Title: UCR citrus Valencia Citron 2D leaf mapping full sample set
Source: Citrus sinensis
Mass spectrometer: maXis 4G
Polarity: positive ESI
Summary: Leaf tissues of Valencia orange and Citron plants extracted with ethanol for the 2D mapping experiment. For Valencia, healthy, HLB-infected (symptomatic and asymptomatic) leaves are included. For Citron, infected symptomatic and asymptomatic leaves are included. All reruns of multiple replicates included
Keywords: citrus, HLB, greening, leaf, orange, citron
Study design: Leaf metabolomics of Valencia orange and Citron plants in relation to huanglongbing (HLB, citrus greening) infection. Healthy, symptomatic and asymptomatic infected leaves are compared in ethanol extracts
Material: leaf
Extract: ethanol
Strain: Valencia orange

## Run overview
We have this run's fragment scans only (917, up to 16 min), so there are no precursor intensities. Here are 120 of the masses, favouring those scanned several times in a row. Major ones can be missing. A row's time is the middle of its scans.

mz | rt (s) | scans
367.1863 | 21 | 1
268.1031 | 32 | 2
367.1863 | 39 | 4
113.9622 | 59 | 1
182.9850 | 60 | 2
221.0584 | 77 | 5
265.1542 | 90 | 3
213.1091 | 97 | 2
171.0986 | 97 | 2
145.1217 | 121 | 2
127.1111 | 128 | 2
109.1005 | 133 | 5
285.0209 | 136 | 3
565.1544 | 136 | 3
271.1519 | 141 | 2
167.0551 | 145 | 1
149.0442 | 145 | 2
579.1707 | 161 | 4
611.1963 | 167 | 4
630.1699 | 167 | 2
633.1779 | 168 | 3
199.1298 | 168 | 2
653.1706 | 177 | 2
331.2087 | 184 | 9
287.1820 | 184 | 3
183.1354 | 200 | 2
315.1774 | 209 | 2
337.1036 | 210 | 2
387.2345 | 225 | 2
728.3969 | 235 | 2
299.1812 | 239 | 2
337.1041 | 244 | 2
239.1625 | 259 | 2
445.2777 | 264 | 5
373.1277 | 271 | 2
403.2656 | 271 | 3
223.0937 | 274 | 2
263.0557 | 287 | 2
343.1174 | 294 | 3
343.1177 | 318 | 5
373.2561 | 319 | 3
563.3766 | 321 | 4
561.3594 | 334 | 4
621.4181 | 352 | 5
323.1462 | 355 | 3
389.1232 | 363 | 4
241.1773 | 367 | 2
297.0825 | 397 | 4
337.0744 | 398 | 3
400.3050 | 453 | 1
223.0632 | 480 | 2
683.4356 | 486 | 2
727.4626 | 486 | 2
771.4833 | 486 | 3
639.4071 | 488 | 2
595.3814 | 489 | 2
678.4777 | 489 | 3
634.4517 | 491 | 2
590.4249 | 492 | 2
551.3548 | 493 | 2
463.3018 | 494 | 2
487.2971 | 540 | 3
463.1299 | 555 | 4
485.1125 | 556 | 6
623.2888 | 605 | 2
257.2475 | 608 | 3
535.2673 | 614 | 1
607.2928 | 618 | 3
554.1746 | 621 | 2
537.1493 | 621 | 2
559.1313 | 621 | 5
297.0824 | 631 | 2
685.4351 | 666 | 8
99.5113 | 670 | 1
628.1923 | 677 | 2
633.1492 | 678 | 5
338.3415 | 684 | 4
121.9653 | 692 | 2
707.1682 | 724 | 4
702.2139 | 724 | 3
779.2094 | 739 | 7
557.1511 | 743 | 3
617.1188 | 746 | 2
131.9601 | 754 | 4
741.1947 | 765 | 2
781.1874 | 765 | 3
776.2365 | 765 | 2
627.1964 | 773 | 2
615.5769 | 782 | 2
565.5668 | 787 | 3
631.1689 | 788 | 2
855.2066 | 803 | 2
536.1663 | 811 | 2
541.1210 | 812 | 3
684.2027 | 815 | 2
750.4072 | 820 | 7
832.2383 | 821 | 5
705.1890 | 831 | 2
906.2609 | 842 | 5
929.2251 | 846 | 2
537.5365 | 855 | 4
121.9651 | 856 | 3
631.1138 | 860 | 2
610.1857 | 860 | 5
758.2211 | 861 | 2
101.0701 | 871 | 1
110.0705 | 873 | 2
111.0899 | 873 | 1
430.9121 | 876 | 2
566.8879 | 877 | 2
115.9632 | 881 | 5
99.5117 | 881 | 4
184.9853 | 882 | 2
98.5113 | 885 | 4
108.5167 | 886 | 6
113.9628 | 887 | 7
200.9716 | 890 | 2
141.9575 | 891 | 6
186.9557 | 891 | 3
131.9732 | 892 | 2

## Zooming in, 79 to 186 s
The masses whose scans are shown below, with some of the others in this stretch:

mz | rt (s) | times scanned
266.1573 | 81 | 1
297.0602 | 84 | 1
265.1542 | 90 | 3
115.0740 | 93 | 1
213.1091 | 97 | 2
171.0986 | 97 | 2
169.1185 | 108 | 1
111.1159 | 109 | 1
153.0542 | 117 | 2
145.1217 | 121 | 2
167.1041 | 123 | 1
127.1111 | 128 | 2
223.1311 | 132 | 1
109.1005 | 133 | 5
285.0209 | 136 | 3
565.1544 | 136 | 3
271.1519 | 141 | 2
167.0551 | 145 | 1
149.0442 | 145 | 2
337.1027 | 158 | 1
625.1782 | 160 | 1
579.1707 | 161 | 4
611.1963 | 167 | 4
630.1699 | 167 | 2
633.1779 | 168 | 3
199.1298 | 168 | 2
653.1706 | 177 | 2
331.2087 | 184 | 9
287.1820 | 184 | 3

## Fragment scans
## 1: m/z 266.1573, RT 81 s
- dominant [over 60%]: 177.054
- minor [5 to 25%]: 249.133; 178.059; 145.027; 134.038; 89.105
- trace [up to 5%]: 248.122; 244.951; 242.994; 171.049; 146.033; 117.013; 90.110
[M+H]+ of C14H20N2O3; a weak lead is Feruloylputrescine, COc1cc(C=CC(=O)NCCCCN)ccc1O or something close to it. The selected precursor is its M+1 isotope peak. Confidence 0.57.

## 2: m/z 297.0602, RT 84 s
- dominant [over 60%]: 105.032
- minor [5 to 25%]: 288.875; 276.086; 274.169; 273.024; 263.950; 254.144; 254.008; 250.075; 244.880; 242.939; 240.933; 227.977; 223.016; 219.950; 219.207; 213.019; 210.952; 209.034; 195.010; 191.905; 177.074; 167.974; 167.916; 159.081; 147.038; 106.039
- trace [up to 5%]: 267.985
Best ion formula, uncertain: C13H13O8+. This scan alone may not settle the call. Some main peaks are unassigned, so the spectrum may be mixed.

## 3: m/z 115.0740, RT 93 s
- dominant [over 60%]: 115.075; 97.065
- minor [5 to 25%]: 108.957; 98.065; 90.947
Best ion formula, uncertain: C6H11O2+. Confidence 0.81.
Peak formulas, by exact mass: 115.075 C6H11O2+ (precursor); 97.065 C6H9O+ (H2O lost)

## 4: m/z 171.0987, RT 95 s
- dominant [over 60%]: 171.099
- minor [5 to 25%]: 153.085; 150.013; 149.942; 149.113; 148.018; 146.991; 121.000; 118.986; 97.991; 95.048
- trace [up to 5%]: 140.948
Ion formula C7H16NaO3+; adduct and structure open. This ion alone may not settle the call.

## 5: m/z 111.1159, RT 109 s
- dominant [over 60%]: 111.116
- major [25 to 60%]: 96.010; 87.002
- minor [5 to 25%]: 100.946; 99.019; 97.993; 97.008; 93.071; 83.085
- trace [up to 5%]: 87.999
Best ion formula, uncertain: C8H15+. This scan alone may not settle the call.

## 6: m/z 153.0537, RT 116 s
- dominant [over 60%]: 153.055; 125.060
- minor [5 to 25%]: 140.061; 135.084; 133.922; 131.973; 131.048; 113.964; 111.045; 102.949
Tentatively 3-Hydroxyphenylacetic acid, O=C(O)Cc1cccc(O)c1 (C8H8O3, [M+H]+). Confidence 0.56.
Peak formulas, by exact mass: 153.055 C8H9O3+ (precursor); 125.060 C7H9O2+ (CO lost); 111.045 C6H7O2+ (C2H2O lost)
Structure candidates for C8H8O3 [M+H]+, most likely first: 56% 3-Hydroxyphenylacetic acid, O=C(O)Cc1cccc(O)c1; 44% none of these

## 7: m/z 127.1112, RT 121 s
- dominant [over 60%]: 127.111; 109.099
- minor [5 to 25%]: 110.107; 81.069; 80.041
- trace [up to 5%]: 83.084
Ion formula C8H15O+; adduct and structure open. This scan alone may not settle the call.

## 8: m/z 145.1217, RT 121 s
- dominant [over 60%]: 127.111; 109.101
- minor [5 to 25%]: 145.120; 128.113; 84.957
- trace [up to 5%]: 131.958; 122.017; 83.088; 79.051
Ion C8H17O2+, likely [M+H]+ of C8H16O2; structure open. Confidence 0.86.
Peak formulas, by exact mass: 145.120 C8H17O2+ (precursor); 127.111 C8H15O+ (H2O lost); 109.101 C8H13+ (2 H2O lost)
Structure candidates for C8H16O2 [M+H]+, most likely first: 13% Tetrahydro-2,5-dimethyl-2H-pyranmethanol, CC1CCC(C)(CO)OC1; 87% none of these

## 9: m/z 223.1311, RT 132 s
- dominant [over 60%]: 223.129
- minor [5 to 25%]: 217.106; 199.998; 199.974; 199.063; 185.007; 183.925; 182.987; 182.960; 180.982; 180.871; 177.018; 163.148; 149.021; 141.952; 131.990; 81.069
Best ion formula, uncertain: C11H20NaO3+. This ion alone may not settle the call. Some main peaks are unassigned, so the spectrum may be mixed.

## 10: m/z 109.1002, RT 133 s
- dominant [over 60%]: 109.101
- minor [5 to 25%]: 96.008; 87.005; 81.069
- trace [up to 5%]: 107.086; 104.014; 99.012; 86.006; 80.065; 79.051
Best ion formula, uncertain: C8H13+. This scan alone may not settle the call.

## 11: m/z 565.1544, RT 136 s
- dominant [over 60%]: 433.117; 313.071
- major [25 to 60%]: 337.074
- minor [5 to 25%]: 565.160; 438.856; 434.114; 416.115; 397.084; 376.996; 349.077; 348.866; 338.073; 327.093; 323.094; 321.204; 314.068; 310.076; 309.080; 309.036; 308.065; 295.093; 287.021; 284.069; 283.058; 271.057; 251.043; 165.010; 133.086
Ion C26H29O14+, likely [M+H]+ of C26H28O14; structure open.

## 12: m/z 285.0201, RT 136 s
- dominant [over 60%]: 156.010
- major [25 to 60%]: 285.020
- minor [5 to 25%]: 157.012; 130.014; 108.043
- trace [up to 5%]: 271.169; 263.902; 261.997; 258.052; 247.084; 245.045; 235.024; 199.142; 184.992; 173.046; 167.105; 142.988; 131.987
Tentatively Sulfaclozine, Nc1ccc(S(=O)(=O)Nc2cncc(Cl)n2)cc1 (C10H9ClN4O2S, [M+H]+). This scan alone may not settle the call. Confidence 0.52.
Peak formulas, by exact mass: 285.020 C10H10ClN4O2S+ (precursor); 156.010 C6H6NO2S+ (C4H4ClN3 lost); 108.043 C6H6NO+ (C4H4ClN3OS lost)
Structure candidates for C10H9ClN4O2S [M+H]+, most likely first: 52% Sulfaclozine, Nc1ccc(S(=O)(=O)Nc2cncc(Cl)n2)cc1; 33% Sulfachloropyridazine, Nc1ccc(S(=O)(=O)Nc2ccc(Cl)nn2)cc1; 15% none of these

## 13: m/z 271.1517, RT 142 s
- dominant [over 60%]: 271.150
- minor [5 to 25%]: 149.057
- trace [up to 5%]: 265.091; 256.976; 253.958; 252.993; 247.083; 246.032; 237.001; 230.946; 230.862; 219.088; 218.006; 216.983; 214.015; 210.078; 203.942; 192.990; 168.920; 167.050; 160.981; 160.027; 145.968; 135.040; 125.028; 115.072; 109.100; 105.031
Best ion formula, uncertain: C12H24NaO5+. This ion alone may not settle the call.

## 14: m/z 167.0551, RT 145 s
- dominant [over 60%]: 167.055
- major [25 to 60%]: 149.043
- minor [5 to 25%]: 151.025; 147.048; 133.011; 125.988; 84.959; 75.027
Best ion formula, uncertain: C5H11O6+. This scan alone may not settle the call.

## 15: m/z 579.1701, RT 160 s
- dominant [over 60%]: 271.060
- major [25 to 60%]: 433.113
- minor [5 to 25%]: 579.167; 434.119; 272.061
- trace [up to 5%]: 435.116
[M+H]+ of C27H30O14; a weak lead is Isorhoifolin, CC1OC(OCC2OC(Oc3cc(O)c4c(=O)cc(-c5ccc(O)cc5)oc4c3)C(O)C(O)C2O)C(O)C(O)C1O or something close to it. Confidence 0.68.
Peak formulas, by exact mass: 579.167 C27H31O14+ (precursor); 433.113 C21H21O10+ (C6H10O4 lost); 271.060 C15H11O5+

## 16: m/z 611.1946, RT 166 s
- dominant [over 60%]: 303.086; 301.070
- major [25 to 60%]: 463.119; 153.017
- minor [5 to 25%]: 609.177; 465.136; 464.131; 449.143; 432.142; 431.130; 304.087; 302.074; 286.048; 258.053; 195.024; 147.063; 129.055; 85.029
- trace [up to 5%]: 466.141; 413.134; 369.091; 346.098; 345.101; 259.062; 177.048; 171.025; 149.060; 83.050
[M+H]+ of C28H34O15; a weak lead is Hesperidin, COc1ccc(C2CC(=O)c3c(O)cc(OC4OC(COC5OC(C)C(O)C(O)C5O)C(O)C(O)C4O)cc3O2)cc1O or something close to it. Confidence 0.64.
Peak formulas, by exact mass: 465.136 C22H25O11+ (C6H10O4 lost); 463.119 C22H23O11+ (C6H12O4 lost); 449.143 C22H25O10+ (C6H10O5 lost); 431.130 C22H23O9+ (C6H12O6 lost); 303.086 C16H15O6+; 301.070 C16H13O6+; 153.017 C7H5O4+; 129.055 C6H9O3+; 85.029 C4H5O2+

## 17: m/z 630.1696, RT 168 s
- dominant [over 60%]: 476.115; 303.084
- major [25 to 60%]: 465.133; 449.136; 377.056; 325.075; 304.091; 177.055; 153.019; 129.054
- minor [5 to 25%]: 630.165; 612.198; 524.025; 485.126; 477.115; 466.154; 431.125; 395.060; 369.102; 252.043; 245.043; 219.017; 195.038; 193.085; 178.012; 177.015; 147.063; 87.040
Ranked ion formulas (unconfirmed): C26H32NO17+, score 0.12.

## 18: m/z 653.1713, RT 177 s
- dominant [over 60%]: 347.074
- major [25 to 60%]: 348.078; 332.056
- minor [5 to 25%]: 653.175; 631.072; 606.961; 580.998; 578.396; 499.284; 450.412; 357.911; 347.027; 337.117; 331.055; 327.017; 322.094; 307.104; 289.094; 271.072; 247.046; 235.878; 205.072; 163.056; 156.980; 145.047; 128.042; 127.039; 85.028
Ion C29H33O17+, likely [M+H]+ of C29H32O17; structure open. Confidence 0.78.
Peak formulas, by exact mass: 653.175 C29H33O17+ (precursor); 347.074 C17H15O8+; 327.017 C9H11O13+; 127.039 C6H7O3+; 85.028 C4H5O2+

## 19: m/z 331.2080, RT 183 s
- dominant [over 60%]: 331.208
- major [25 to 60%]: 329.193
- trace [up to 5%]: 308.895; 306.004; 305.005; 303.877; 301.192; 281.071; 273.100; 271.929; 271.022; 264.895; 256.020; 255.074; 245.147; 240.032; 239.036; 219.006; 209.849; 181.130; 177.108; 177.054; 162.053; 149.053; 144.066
Best ion formula, uncertain: C15H32NaO6+. This ion alone may not settle the call.

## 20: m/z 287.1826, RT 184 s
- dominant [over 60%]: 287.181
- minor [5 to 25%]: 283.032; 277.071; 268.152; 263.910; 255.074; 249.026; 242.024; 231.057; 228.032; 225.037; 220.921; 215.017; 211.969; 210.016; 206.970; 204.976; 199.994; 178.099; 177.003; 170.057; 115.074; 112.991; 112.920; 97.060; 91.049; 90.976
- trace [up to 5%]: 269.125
Ion formula C13H28NaO5+; adduct and structure open. This ion alone may not settle the call.

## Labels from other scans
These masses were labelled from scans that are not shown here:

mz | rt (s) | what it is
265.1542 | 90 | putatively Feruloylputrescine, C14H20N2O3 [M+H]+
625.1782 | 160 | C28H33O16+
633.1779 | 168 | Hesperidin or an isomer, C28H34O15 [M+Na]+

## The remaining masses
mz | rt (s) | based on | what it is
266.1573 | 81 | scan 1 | perhaps an isotope peak of C14H21N2O3+
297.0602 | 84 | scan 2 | tentatively C13H13O8+ (the spectrum may be mixed)
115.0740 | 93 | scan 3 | tentatively C6H11O2+
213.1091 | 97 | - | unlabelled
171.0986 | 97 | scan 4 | probably C7H16NaO3+
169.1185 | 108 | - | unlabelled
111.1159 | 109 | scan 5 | tentatively C8H15+
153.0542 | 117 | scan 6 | tentatively 3-Hydroxyphenylacetic acid, C8H8O3 [M+H]+
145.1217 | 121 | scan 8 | probably C8H16O2 [M+H]+
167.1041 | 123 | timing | probably [M+Na]+ of the molecule that gives 145.1217 (C8H16O2)
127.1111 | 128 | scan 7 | probably C8H15O+
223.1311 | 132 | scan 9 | tentatively C11H20NaO3+ (the spectrum may be mixed)
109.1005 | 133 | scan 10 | tentatively C8H13+
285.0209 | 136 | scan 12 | tentatively Sulfaclozine, C10H9ClN4O2S [M+H]+, often an added standard
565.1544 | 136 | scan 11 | probably C26H28O14 [M+H]+
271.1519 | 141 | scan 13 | tentatively C12H24NaO5+
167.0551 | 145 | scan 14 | tentatively C5H11O6+
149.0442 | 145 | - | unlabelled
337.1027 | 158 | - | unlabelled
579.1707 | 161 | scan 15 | tentatively Isorhoifolin or an isomer, C27H30O14 [M+H]+
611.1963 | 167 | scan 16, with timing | probably [M+H]+ of the molecule that gives 633.1779 (Hesperidin or an isomer)
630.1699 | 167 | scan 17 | unlabelled
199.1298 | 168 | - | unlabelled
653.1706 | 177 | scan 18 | probably C29H32O17 [M+H]+
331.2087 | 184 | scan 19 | tentatively C15H32NaO6+
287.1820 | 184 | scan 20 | probably C13H28NaO5+

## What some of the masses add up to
- At 121 s, 2 masses probably come from one molecule, C8H16O2: 145.1217 [M+H]+ and 167.1041 [M+Na]+.
- At 168 s, 2 masses probably come from one molecule, Hesperidin or an isomer (C28H34O15): 633.1779 [M+Na]+ and 611.1963 [M+H]+.